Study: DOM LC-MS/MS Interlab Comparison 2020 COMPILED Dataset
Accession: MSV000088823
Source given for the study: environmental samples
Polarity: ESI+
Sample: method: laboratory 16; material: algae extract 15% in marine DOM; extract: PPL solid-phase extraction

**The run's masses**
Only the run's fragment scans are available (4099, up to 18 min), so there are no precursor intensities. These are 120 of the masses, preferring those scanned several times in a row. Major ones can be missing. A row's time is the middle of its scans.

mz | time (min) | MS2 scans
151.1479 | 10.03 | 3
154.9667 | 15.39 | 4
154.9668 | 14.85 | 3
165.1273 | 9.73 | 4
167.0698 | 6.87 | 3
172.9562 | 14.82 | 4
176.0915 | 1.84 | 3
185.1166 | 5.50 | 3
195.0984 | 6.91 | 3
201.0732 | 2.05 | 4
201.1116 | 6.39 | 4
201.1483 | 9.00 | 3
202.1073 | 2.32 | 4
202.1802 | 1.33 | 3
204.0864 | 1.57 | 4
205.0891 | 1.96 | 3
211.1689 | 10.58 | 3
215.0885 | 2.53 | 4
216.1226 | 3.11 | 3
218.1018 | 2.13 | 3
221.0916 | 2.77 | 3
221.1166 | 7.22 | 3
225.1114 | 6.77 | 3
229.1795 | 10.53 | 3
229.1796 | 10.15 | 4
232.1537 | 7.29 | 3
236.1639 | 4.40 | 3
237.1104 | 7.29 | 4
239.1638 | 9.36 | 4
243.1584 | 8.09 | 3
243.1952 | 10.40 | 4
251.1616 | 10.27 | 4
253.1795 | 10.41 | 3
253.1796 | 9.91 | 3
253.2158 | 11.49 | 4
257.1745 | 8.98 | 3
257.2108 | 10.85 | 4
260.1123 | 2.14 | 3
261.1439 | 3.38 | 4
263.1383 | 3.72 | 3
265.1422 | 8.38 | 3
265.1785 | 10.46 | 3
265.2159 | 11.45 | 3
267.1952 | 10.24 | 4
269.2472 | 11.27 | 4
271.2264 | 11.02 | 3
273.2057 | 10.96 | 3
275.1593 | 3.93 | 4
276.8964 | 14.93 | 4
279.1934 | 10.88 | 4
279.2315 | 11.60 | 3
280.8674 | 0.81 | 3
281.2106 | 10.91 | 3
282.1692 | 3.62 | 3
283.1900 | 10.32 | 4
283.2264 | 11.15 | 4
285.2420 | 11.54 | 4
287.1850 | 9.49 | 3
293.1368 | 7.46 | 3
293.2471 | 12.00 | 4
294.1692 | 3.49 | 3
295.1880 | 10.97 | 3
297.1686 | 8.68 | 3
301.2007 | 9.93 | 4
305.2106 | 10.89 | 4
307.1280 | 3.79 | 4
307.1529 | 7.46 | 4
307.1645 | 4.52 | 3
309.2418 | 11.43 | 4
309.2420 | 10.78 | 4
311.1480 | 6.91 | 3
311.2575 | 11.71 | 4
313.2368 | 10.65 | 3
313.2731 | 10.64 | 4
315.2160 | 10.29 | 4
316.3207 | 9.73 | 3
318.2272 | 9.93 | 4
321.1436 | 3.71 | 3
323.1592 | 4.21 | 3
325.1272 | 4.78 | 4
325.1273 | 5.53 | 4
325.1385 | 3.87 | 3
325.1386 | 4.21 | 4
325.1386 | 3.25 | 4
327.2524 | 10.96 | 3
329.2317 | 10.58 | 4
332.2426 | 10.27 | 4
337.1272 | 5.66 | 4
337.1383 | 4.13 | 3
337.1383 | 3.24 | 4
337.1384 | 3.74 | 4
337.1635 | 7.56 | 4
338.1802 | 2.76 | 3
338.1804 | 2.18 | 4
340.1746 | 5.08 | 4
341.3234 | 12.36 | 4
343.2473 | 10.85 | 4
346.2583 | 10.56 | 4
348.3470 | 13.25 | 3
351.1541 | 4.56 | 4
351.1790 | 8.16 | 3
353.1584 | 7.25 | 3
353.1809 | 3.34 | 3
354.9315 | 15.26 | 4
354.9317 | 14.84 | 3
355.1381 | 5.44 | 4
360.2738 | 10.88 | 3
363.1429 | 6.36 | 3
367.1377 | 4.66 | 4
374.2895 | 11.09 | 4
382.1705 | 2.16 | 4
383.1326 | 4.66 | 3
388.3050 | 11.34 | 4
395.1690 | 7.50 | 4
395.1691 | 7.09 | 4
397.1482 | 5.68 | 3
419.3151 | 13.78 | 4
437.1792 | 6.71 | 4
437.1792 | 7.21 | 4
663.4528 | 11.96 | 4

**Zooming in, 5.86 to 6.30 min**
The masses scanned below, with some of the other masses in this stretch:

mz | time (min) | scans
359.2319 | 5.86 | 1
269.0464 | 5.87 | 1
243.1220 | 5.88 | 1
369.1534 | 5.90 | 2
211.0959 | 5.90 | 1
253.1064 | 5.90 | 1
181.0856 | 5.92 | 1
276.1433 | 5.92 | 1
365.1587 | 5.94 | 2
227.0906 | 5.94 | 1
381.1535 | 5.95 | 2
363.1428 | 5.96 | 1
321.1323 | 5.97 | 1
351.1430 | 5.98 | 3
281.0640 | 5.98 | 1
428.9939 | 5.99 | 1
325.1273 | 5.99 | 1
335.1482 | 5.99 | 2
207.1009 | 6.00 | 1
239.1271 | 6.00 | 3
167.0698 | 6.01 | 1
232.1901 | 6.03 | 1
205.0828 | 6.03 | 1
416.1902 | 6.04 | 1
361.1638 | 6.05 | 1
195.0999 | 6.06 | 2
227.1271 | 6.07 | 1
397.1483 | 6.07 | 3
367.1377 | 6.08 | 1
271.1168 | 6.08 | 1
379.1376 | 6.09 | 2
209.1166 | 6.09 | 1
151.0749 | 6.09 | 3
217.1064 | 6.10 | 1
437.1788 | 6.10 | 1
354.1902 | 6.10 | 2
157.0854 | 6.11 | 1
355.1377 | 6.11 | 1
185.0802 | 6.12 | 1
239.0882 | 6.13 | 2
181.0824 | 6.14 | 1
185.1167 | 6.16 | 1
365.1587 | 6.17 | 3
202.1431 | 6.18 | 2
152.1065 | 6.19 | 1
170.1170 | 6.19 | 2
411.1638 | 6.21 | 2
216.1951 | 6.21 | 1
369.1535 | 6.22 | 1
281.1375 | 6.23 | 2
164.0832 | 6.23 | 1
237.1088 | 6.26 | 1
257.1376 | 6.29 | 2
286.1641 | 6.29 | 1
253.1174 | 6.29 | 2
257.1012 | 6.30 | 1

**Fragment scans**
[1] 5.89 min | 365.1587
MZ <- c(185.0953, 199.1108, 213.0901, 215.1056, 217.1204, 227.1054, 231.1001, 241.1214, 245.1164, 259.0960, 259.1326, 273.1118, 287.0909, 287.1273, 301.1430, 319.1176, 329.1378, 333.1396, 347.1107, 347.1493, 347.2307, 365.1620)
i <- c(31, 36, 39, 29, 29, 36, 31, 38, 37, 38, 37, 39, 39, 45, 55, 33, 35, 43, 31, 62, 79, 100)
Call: Likely formula C19H24O7 ([M+H]+, ion C19H25O7+). Confidence 0.84.
Peak formulas, by exact mass: 185.0953 C13H13O+; 199.1108 C14H15O+; 213.0901 C14H13O2+; 215.1056 C14H15O2+; 227.1054 C15H15O2+; 231.1001 C14H15O3+; 241.1214 C16H17O2+; 245.1164 C15H17O3+; 259.0960 C15H15O4+; 259.1326 C16H19O3+; 273.1118 C16H17O4+; 287.0909 C16H15O5+; 287.1273 C17H19O4+; 301.1430 C18H21O4+; 319.1176 C17H19O6+; 329.1378 C19H21O5+; 347.1493 C19H23O6+; 365.1620 C19H25O7+ precursor
Chance of each structure for C19H24O7 [M+H]+: Nagilactone B, CC(C)c1oc(=O)cc2c1C(O)C1OC(=O)C3(C)CC(O)C(O)C2(C)C13 19%; CC(C)c1oc(=O)cc2c1C(O)C1OC(=O)C3(C)C(O)C(O)CC2(C)C13 3%; none of these 78%

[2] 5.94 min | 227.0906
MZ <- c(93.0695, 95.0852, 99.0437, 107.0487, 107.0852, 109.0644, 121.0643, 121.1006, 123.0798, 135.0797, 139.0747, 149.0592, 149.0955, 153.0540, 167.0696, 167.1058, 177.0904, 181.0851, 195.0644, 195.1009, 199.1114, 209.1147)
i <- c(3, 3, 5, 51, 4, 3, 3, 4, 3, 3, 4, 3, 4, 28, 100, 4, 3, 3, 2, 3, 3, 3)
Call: Likely formula C11H14O5 ([M+H]+, ion C11H15O5+). Confidence 0.90.
Peak formulas, by exact mass: 99.0437 C5H7O2+; 107.0487 C7H7O+; 107.0852 C8H11+; 139.0747 C8H11O2+; 153.0540 C8H9O3+; 167.0696 C9H11O3+

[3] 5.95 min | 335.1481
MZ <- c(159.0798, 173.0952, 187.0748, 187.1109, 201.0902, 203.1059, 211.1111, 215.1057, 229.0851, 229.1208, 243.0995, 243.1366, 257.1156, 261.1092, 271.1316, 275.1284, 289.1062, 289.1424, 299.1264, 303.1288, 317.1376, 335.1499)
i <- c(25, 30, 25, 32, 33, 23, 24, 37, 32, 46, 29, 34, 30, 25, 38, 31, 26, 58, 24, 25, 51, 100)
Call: Likely formula C18H22O6 ([M+H]+, ion C18H23O6+). Confidence 0.79.
Peak formulas, by exact mass: 159.0798 C11H11O+; 173.0952 C12H13O+; 187.0748 C12H11O2+; 187.1109 C13H15O+; 201.0902 C13H13O2+; 203.1059 C13H15O2+; 211.1111 C15H15O+; 215.1057 C14H15O2+; 229.0851 C14H13O3+; 229.1208 C15H17O2+; 243.1366 C16H19O2+; 257.1156 C16H17O3+; 271.1316 C17H19O3+; 289.1062 C16H17O5+; 289.1424 C17H21O4+; 299.1264 C18H19O4+; 317.1376 C18H21O5+; 335.1499 C18H23O6+ precursor

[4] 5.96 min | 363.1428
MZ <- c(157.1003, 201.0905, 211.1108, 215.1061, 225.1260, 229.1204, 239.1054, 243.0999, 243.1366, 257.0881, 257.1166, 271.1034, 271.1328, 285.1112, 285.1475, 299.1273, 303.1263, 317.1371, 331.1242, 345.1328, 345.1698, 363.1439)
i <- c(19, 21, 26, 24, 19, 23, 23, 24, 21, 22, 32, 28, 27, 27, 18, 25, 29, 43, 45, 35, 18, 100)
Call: Likely formula C19H22O7 ([M+H]+, ion C19H23O7+). Confidence 0.93.
Peak formulas, by exact mass: 157.1003 C12H13+; 201.0905 C13H13O2+; 211.1108 C15H15O+; 215.1061 C14H15O2+; 225.1260 C16H17O+; 239.1054 C16H15O2+; 243.1366 C16H19O2+; 257.1166 C16H17O3+; 271.1328 C17H19O3+; 285.1112 C17H17O4+; 285.1475 C18H21O3+; 299.1273 C18H19O4+; 317.1371 C18H21O5+; 345.1328 C19H21O6+; 363.1439 C19H23O7+ precursor
Chance of each structure for C19H22O7 [M+H]+: Nagilactone C, CC(C)c1oc(=O)cc2c1C(O)C1OC(=O)C3(C)C(O)C4OC4C2(C)C13 12%; none of these 88%

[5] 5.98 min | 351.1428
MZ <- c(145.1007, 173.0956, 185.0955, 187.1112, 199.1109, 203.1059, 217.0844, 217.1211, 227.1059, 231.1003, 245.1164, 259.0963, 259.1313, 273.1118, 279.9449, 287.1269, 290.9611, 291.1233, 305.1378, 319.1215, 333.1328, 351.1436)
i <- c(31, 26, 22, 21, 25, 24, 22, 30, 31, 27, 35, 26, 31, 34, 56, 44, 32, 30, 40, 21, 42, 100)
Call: Likely formula C18H22O7 ([M+H]+, ion C18H23O7+). Confidence 0.92.
Peak formulas, by exact mass: 145.1007 C11H13+; 173.0956 C12H13O+; 185.0955 C13H13O+; 187.1112 C13H15O+; 199.1109 C14H15O+; 203.1059 C13H15O2+; 217.1211 C14H17O2+; 227.1059 C15H15O2+; 231.1003 C14H15O3+; 245.1164 C15H17O3+; 259.0963 C15H15O4+; 259.1313 C16H19O3+; 273.1118 C16H17O4+; 287.1269 C17H19O4+; 305.1378 C17H21O5+; 333.1328 C18H21O6+; 351.1436 C18H23O7+ precursor

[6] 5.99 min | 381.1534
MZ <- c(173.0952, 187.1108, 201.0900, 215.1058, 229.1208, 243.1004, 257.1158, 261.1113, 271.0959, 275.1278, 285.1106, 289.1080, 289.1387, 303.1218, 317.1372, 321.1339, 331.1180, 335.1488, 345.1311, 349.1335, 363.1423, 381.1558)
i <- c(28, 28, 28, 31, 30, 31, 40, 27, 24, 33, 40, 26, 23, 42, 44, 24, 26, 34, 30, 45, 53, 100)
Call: Likely formula C19H24O8 ([M+H]+, ion C19H25O8+). Confidence 0.88.
Peak formulas, by exact mass: 173.0952 C12H13O+; 187.1108 C13H15O+; 201.0900 C13H13O2+; 215.1058 C14H15O2+; 229.1208 C15H17O2+; 243.1004 C15H15O3+; 257.1158 C16H17O3+; 261.1113 C15H17O4+; 271.0959 C16H15O4+; 275.1278 C16H19O4+; 285.1106 C17H17O4+; 303.1218 C17H19O5+; 317.1372 C18H21O5+; 331.1180 C18H19O6+; 335.1488 C18H23O6+; 363.1423 C19H23O7+; 381.1558 C19H25O8+ precursor

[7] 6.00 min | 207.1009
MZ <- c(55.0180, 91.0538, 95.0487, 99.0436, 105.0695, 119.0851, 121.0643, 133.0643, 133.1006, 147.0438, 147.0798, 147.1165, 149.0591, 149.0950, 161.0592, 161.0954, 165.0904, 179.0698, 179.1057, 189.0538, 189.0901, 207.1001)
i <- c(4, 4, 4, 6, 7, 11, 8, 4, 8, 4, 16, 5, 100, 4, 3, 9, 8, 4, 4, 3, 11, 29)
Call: The ion is C12H15O3+. Confidence 0.99.
Peak formulas, by exact mass: 99.0436 C5H7O2+; 105.0695 C8H9+; 119.0851 C9H11+; 121.0643 C8H9O+; 133.0643 C9H9O+; 133.1006 C10H13+; 147.0798 C10H11O+; 149.0591 C9H9O2+; 161.0954 C11H13O+; 165.0904 C10H13O2+; 179.0698 C10H11O3+; 179.1057 C11H15O2+; 189.0901 C12H13O2+; 207.1001 C12H15O3+ precursor

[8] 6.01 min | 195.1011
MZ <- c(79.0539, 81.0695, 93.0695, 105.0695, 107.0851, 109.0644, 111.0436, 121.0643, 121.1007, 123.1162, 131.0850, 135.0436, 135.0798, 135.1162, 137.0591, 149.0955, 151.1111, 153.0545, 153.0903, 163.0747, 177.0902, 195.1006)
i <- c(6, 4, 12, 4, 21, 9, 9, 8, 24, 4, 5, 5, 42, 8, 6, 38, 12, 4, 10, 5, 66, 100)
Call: Likely formula C11H14O3 ([M+H]+, ion C11H15O3+). Confidence 0.93.
Peak formulas, by exact mass: 79.0539 C6H7+; 81.0695 C6H9+; 93.0695 C7H9+; 105.0695 C8H9+; 107.0851 C8H11+; 109.0644 C7H9O+; 111.0436 C6H7O2+; 121.0643 C8H9O+; 121.1007 C9H13+; 123.1162 C9H15+; 131.0850 C10H11+; 135.0436 C8H7O2+; 135.0798 C9H11O+; 137.0591 C8H9O2+; 149.0955 C10H13O+; 151.1111 C10H15O+; 153.0545 C8H9O3+; 153.0903 C9H13O2+; 163.0747 C10H11O2+; 177.0902 C11H13O2+; 195.1006 C11H15O3+ precursor
Chance of each structure for C11H14O3 [M+H]+: Dehydrololiolide, (R)-, CC1(C)CC(=O)CC2(C)OC(=O)C=C12 14%; none of these 86%

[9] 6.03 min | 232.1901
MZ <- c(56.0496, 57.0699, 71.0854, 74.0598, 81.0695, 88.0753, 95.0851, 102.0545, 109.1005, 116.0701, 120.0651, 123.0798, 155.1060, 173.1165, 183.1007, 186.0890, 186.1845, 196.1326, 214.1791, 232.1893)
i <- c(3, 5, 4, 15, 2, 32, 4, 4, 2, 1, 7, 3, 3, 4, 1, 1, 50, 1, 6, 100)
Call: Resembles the [M+H]+ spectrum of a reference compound (CCCCCCCCNC(CO)C(=O)O, m/z 218.1751); the precursor differs by +CH2. Likely C12H25NO3, observed as [M+H]+. Treat the relationship as a lead only.
Peak formulas, by exact mass: 56.0496 C3H6N+; 57.0699 C4H9+; 71.0854 C5H11+; 74.0598 C3H8NO+; 88.0753 C4H10NO+; 102.0545 C4H8NO2+; 116.0701 C5H10NO2+; 120.0651 C4H10NO3+; 186.1845 C11H24NO+; 214.1791 C12H24NO2+; 232.1893 C12H26NO3+ precursor

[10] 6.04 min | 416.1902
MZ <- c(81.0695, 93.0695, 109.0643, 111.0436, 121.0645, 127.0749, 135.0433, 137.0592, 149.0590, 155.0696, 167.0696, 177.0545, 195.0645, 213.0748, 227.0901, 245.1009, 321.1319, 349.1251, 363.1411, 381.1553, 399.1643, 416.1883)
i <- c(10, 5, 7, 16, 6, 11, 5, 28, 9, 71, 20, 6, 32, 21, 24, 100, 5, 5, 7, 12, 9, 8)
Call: Likely formula C19H26O9 ([M+NH4]+, ion C19H30NO9+). Confidence 0.99.
Peak formulas, by exact mass: 81.0695 C6H9+; 93.0695 C7H9+; 109.0643 C7H9O+; 111.0436 C6H7O2+; 121.0645 C8H9O+; 127.0749 C7H11O2+; 135.0433 C8H7O2+; 137.0592 C8H9O2+; 149.0590 C9H9O2+; 155.0696 C8H11O3+; 167.0696 C9H11O3+; 177.0545 C10H9O3+; 195.0645 C10H11O4+; 213.0748 C10H13O5+; 227.0901 C11H15O5+; 245.1009 C11H17O6+; 321.1319 C17H21O6+; 399.1643 C19H27O9+; 416.1883 C19H30NO9+ precursor

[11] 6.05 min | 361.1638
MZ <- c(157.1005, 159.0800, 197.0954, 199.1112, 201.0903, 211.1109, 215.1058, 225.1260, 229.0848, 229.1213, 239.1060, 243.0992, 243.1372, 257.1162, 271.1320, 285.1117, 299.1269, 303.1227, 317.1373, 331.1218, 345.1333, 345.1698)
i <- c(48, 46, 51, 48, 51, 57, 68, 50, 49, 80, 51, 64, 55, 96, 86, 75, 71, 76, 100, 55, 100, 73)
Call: The ion is C20H25O6+. Confidence 1.00.
Peak formulas, by exact mass: 157.1005 C12H13+; 159.0800 C11H11O+; 197.0954 C14H13O+; 199.1112 C14H15O+; 201.0903 C13H13O2+; 211.1109 C15H15O+; 215.1058 C14H15O2+; 225.1260 C16H17O+; 229.0848 C14H13O3+; 229.1213 C15H17O2+; 239.1060 C16H15O2+; 243.1372 C16H19O2+; 257.1162 C16H17O3+; 271.1320 C17H19O3+; 285.1117 C17H17O4+; 299.1269 C18H19O4+; 303.1227 C17H19O5+; 317.1373 C18H21O5+; 345.1333 C19H21O6+

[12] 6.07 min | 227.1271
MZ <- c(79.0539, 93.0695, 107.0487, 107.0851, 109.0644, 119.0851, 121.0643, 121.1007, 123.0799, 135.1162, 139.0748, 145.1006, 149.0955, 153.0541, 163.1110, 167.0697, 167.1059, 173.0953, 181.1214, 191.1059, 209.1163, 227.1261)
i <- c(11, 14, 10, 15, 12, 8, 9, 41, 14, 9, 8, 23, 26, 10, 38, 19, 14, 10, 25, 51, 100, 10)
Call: Likely formula C12H18O4 ([M+H]+, ion C12H19O4+). Confidence 0.96.
Peak formulas, by exact mass: 79.0539 C6H7+; 93.0695 C7H9+; 107.0487 C7H7O+; 107.0851 C8H11+; 109.0644 C7H9O+; 119.0851 C9H11+; 121.0643 C8H9O+; 121.1007 C9H13+; 123.0799 C8H11O+; 135.1162 C10H15+; 139.0748 C8H11O2+; 145.1006 C11H13+; 149.0955 C10H13O+; 153.0541 C8H9O3+; 163.1110 C11H15O+; 167.0697 C9H11O3+; 167.1059 C10H15O2+; 173.0953 C12H13O+; 181.1214 C11H17O2+; 191.1059 C12H15O2+; 209.1163 C12H17O3+; 227.1261 C12H19O4+ precursor

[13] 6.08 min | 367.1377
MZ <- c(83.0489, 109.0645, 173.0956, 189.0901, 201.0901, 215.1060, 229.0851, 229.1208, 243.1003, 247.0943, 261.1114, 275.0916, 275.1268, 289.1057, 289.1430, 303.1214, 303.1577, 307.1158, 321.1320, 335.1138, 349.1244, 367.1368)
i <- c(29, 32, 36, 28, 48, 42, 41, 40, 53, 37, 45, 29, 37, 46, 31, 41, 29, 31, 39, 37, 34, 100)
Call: Likely formula C18H22O8 ([M+H]+, ion C18H23O8+). Confidence 0.85.
Peak formulas, by exact mass: 83.0489 C5H7O+; 109.0645 C7H9O+; 173.0956 C12H13O+; 189.0901 C12H13O2+; 201.0901 C13H13O2+; 215.1060 C14H15O2+; 229.0851 C14H13O3+; 229.1208 C15H17O2+; 243.1003 C15H15O3+; 261.1114 C15H17O4+; 275.0916 C15H15O5+; 275.1268 C16H19O4+; 289.1057 C16H17O5+; 289.1430 C17H21O4+; 303.1214 C17H19O5+; 307.1158 C16H19O6+; 321.1320 C17H21O6+; 367.1368 C18H23O8+ precursor

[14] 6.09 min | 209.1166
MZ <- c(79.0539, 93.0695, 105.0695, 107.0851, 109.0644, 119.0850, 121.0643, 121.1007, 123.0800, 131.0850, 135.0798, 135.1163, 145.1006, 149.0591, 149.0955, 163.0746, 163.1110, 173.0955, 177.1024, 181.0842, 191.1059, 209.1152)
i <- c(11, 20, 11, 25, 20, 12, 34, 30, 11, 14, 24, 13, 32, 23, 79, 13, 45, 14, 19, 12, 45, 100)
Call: The ion is C12H17O3+. Confidence 0.99.
Peak formulas, by exact mass: 79.0539 C6H7+; 93.0695 C7H9+; 105.0695 C8H9+; 107.0851 C8H11+; 109.0644 C7H9O+; 119.0850 C9H11+; 121.0643 C8H9O+; 121.1007 C9H13+; 123.0800 C8H11O+; 131.0850 C10H11+; 135.0798 C9H11O+; 135.1163 C10H15+; 145.1006 C11H13+; 149.0591 C9H9O2+; 149.0955 C10H13O+; 163.0746 C10H11O2+; 163.1110 C11H15O+; 173.0955 C12H13O+; 191.1059 C12H15O2+; 209.1152 C12H17O3+ precursor

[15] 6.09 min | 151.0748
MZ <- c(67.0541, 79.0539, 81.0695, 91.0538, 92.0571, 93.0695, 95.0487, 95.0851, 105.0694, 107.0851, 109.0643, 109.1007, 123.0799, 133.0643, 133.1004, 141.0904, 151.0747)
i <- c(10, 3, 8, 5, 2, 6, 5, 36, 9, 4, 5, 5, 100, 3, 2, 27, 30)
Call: The ion is C9H11O2+. Confidence 1.00.
Peak formulas, by exact mass: 67.0541 C5H7+; 81.0695 C6H9+; 91.0538 C7H7+; 93.0695 C7H9+; 95.0487 C6H7O+; 95.0851 C7H11+; 105.0694 C8H9+; 107.0851 C8H11+; 109.0643 C7H9O+; 123.0799 C8H11O+; 151.0747 C9H11O2+ precursor

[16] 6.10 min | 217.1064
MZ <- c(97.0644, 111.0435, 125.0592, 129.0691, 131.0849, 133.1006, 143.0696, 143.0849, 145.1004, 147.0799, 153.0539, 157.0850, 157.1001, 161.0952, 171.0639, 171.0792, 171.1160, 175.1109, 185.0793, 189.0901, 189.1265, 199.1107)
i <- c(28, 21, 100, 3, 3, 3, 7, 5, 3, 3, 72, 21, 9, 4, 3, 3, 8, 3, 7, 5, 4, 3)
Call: Likely formula C10H16O5 ([M+H]+, ion C10H17O5+). Confidence 0.96.
Peak formulas, by exact mass: 97.0644 C6H9O+; 111.0435 C6H7O2+; 125.0592 C7H9O2+; 143.0696 C7H11O3+; 153.0539 C8H9O3+; 157.0850 C8H13O3+
Chance of each structure for C10H16O5 [M+H]+: dimethyl 4-oxooctanedioate, COC(=O)CCCC(=O)CCC(=O)OC 6%; dimethyl 3-acetylhexanedioate, COC(=O)CCC(CC(=O)OC)C(C)=O 4%; none of these 90%

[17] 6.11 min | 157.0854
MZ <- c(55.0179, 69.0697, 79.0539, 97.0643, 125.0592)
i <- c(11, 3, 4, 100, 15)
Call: Likely formula C8H12O3 ([M+H]+, ion C8H13O3+). Confidence 0.94.
Peak formulas, by exact mass: 55.0179 C3H3O+; 97.0643 C6H9O+; 125.0592 C7H9O2+
Chance of each structure for C8H12O3 [M+H]+: methyl 5-oxohept-6-enoate, C=CC(=O)CCCC(=O)OC 17%; methyl 5-formylhex-5-enoate, C=C(C=O)CCCC(=O)OC 4%; methyl 3-oxocyclohexane-1-carboxylate, COC(=O)C1CCCC(=O)C1 3%; methyl 4-oxocyclohexane-1-carboxylate, COC(=O)C1CCC(=O)CC1 3%; none of these 73%

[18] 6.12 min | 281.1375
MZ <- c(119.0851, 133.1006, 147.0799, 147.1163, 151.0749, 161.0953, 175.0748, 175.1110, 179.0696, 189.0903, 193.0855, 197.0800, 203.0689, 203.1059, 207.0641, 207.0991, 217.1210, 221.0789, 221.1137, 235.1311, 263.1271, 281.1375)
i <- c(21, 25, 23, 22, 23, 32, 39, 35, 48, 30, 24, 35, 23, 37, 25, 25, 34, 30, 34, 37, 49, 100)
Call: Likely formula C15H20O5 ([M+H]+, ion C15H21O5+). Confidence 0.84.
Peak formulas, by exact mass: 119.0851 C9H11+; 133.1006 C10H13+; 147.0799 C10H11O+; 147.1163 C11H15+; 151.0749 C9H11O2+; 161.0953 C11H13O+; 175.0748 C11H11O2+; 175.1110 C12H15O+; 179.0696 C10H11O3+; 189.0903 C12H13O2+; 193.0855 C11H13O3+; 197.0800 C10H13O4+; 203.0689 C12H11O3+; 203.1059 C13H15O2+; 207.0641 C11H11O4+; 217.1210 C14H17O2+; 263.1271 C15H19O4+; 281.1375 C15H21O5+ precursor
Chance of each structure for C15H20O5 [M+H]+: Artemisitene, C=C1C(=O)OC2OC3(C)CCC4C(C)CCC1C24OO3 20%; none of these 80%

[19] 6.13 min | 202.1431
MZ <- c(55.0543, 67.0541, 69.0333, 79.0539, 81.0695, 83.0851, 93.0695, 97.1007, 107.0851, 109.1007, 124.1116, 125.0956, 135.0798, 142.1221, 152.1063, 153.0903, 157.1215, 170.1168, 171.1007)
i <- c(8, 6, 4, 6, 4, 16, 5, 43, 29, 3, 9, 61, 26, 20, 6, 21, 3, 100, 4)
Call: The ion is C10H20NO3+. Confidence 1.00. Likely class: Fatty Acyls.
Peak formulas, by exact mass: 55.0543 C4H7+; 67.0541 C5H7+; 79.0539 C6H7+; 83.0851 C6H11+; 93.0695 C7H9+; 97.1007 C7H13+; 107.0851 C8H11+; 124.1116 C8H14N+; 125.0956 C8H13O+; 135.0798 C9H11O+; 142.1221 C8H16NO+; 152.1063 C9H14NO+; 153.0903 C9H13O2+; 170.1168 C9H16NO2+; 171.1007 C9H15O3+

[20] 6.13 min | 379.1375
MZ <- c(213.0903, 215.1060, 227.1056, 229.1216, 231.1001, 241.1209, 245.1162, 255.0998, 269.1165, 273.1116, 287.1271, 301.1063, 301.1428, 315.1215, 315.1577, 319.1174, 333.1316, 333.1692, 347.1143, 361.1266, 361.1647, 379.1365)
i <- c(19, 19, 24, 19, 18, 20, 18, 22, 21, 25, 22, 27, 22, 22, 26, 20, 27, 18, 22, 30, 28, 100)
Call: The ion is C19H23O8+. Confidence 0.94.
Peak formulas, by exact mass: 213.0903 C14H13O2+; 215.1060 C14H15O2+; 227.1056 C15H15O2+; 229.1216 C15H17O2+; 231.1001 C14H15O3+; 241.1209 C16H17O2+; 245.1162 C15H17O3+; 269.1165 C17H17O3+; 273.1116 C16H17O4+; 287.1271 C17H19O4+; 301.1063 C17H17O5+; 301.1428 C18H21O4+; 315.1215 C18H19O5+; 319.1174 C17H19O6+; 333.1316 C18H21O6+; 361.1266 C19H21O7+; 379.1365 C19H23O8+ precursor

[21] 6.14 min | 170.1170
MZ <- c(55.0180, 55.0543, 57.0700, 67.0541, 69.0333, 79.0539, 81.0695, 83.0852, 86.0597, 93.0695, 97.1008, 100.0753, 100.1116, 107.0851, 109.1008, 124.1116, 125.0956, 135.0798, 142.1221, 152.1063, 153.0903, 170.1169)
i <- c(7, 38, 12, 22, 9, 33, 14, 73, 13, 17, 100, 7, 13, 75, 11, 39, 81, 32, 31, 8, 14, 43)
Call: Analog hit: Azelaic acid | O=C(O)CCCCCCCC(=O)O | [M+H-H2O]+ | delta -0.9840 | +HN -O. Ion formula C9H16NO2+. The formula is firmer than the structure.
Peak formulas, by exact mass: 55.0180 C3H3O+; 55.0543 C4H7+; 67.0541 C5H7+; 69.0333 C4H5O+; 79.0539 C6H7+; 81.0695 C6H9+; 83.0852 C6H11+; 86.0597 C4H8NO+; 93.0695 C7H9+; 97.1008 C7H13+; 100.1116 C6H14N+; 107.0851 C8H11+; 124.1116 C8H14N+; 125.0956 C8H13O+; 135.0798 C9H11O+; 170.1169 C9H16NO2+ precursor

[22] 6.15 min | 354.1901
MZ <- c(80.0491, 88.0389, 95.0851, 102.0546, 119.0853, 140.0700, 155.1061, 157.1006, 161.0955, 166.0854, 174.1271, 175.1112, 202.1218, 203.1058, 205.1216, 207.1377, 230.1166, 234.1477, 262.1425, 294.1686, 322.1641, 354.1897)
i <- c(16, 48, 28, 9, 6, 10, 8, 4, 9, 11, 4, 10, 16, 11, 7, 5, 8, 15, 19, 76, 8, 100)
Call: Likely formula C18H27NO6 ([M+H]+, ion C18H28NO6+). Confidence 0.97.
Peak formulas, by exact mass: 80.0491 C5H6N+; 88.0389 C3H6NO2+; 95.0851 C7H11+; 102.0546 C4H8NO2+; 119.0853 C9H11+; 140.0700 C7H10NO2+; 155.1061 C9H15O2+; 157.1006 C12H13+; 161.0955 C11H13O+; 166.0854 C9H12NO2+; 174.1271 C12H16N+; 175.1112 C12H15O+; 202.1218 C13H16NO+; 203.1058 C13H15O2+; 205.1216 C13H17O2+; 207.1377 C13H19O2+; 234.1477 C14H20NO2+; 262.1425 C15H20NO3+; 294.1686 C16H24NO4+; 322.1641 C17H24NO5+; 354.1897 C18H28NO6+ precursor
Chance of each structure for C18H27NO6 [M+H]+: COC(=O)CC1C(C(C)=CC=CC(C)C(=O)OC)CNC1C(=O)OC (in silico) 14%; none of these 86%

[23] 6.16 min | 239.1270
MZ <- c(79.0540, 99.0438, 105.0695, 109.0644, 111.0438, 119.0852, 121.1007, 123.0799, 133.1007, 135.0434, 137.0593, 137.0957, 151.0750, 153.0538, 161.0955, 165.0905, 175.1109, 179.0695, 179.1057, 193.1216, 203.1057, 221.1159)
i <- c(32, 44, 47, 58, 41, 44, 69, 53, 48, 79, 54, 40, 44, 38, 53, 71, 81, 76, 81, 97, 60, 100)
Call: The ion is C13H19O4+. Confidence 1.00.
Peak formulas, by exact mass: 79.0540 C6H7+; 99.0438 C5H7O2+; 105.0695 C8H9+; 109.0644 C7H9O+; 111.0438 C6H7O2+; 119.0852 C9H11+; 121.1007 C9H13+; 123.0799 C8H11O+; 133.1007 C10H13+; 135.0434 C8H7O2+; 137.0593 C8H9O2+; 137.0957 C9H13O+; 151.0750 C9H11O2+; 153.0538 C8H9O3+; 161.0955 C11H13O+; 165.0905 C10H13O2+; 175.1109 C12H15O+; 179.0695 C10H11O3+; 179.1057 C11H15O2+; 193.1216 C12H17O2+; 203.1057 C13H15O2+; 221.1159 C13H17O3+

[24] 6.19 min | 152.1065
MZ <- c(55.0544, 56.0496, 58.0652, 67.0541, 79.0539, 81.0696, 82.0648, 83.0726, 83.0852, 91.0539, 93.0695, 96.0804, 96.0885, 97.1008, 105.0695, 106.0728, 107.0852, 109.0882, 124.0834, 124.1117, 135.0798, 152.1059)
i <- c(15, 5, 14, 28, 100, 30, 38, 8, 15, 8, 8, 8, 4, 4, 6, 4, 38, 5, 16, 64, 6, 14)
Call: The ion is C9H14NO+. Confidence 0.99.
Peak formulas, by exact mass: 55.0544 C4H7+; 56.0496 C3H6N+; 58.0652 C3H8N+; 67.0541 C5H7+; 79.0539 C6H7+; 81.0696 C6H9+; 82.0648 C5H8N+; 83.0852 C6H11+; 91.0539 C7H7+; 93.0695 C7H9+; 96.0804 C6H10N+; 105.0695 C8H9+; 107.0852 C8H11+; 124.1117 C8H14N+; 135.0798 C9H11O+; 152.1059 C9H14NO+ precursor

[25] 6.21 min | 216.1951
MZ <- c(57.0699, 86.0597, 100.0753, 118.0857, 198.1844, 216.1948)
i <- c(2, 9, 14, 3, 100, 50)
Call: Likely formula C12H25NO2 ([M+H]+, ion C12H26NO2+). Confidence 0.98.
Peak formulas, by exact mass: 86.0597 C4H8NO+; 100.0753 C5H10NO+; 198.1844 C12H24NO+; 216.1948 C12H26NO2+ precursor

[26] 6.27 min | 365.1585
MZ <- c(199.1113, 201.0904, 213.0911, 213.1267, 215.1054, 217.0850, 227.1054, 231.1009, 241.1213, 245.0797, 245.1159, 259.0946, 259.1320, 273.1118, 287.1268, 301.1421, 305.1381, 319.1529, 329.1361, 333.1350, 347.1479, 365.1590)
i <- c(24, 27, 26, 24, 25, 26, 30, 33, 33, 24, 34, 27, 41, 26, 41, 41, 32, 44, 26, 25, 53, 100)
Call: The ion is C19H25O7+. Confidence 1.00.
Peak formulas, by exact mass: 199.1113 C14H15O+; 201.0904 C13H13O2+; 213.0911 C14H13O2+; 213.1267 C15H17O+; 215.1054 C14H15O2+; 217.0850 C13H13O3+; 227.1054 C15H15O2+; 231.1009 C14H15O3+; 241.1213 C16H17O2+; 245.0797 C14H13O4+; 245.1159 C15H17O3+; 259.1320 C16H19O3+; 273.1118 C16H17O4+; 287.1268 C17H19O4+; 301.1421 C18H21O4+; 305.1381 C17H21O5+; 319.1529 C18H23O5+; 347.1479 C19H23O6+; 365.1590 C19H25O7+ precursor

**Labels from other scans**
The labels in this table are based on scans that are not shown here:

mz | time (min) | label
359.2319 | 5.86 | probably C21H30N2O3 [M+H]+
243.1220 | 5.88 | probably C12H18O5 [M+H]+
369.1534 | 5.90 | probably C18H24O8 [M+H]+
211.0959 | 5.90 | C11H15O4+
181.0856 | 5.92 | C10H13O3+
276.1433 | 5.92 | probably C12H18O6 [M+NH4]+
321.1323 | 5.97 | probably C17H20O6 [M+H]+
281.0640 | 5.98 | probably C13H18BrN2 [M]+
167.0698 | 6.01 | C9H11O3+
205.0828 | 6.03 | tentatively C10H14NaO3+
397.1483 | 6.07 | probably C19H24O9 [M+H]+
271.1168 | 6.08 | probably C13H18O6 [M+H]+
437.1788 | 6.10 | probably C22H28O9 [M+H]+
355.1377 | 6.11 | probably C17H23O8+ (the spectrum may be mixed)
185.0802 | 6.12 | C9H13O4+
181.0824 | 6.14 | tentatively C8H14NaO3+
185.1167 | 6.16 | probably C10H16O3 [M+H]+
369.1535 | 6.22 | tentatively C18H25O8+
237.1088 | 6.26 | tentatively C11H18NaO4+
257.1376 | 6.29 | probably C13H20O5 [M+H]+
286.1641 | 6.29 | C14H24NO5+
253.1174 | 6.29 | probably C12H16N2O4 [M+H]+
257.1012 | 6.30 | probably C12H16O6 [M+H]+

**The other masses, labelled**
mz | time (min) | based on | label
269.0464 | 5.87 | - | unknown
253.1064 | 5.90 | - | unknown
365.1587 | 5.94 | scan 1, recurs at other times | probably C19H24O7 [M+H]+ (perhaps background, or a peak's tail)
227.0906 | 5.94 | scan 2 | probably C11H14O5 [M+H]+
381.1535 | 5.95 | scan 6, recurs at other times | probably C19H24O8 [M+H]+ (perhaps background, or a peak's tail)
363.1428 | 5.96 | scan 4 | probably C19H22O7 [M+H]+
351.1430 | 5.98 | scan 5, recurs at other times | probably C18H22O7 [M+H]+ (perhaps background, or a peak's tail)
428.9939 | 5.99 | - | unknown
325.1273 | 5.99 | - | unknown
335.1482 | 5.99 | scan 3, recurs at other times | probably C18H22O6 [M+H]+ (perhaps background, or a peak's tail)
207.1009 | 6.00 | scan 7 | C12H15O3+
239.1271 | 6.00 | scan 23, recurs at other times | C13H19O4+ (perhaps background, or a peak's tail)
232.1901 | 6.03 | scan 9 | probably C12H25NO3 [M+H]+
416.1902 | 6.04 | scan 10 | probably C19H26O9 [M+NH4]+
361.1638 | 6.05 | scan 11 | C20H25O6+
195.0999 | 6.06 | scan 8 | probably C11H14O3 [M+H]+
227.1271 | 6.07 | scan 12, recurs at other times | probably C12H18O4 [M+H]+ (perhaps background, or a peak's tail)
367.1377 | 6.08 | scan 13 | probably C18H22O8 [M+H]+
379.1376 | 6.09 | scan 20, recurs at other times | C19H23O8+ (perhaps background, or a peak's tail)
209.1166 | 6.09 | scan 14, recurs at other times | C12H17O3+ (perhaps background, or a peak's tail)
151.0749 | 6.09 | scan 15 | C9H11O2+
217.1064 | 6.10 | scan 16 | probably C10H16O5 [M+H]+
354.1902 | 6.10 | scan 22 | probably C18H27NO6 [M+H]+
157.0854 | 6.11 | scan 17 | probably C8H12O3 [M+H]+
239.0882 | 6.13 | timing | probably [M+Na]+ of the molecule that gives 217.1064 (C10H16O5)
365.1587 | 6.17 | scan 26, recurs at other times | C19H25O7+ (perhaps background, or a peak's tail)
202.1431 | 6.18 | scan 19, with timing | probably [M+NH4]+ of the molecule that gives 185.1167 (C10H16O3)
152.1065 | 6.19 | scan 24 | C9H14NO+
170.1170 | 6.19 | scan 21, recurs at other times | C9H16NO2+ (perhaps background, or a peak's tail)
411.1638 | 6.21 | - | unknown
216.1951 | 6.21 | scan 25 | probably C12H25NO2 [M+H]+
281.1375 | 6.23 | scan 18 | probably C15H20O5 [M+H]+
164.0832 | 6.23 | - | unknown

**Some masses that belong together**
- At 6.10 min, 2 masses probably come from one molecule, C10H16O5: 217.1064 [M+H]+ and 239.0882 [M+Na]+.
- At 6.16 min, 2 masses probably come from one molecule, C10H16O3: 185.1167 [M+H]+ and 202.1431 [M+NH4]+.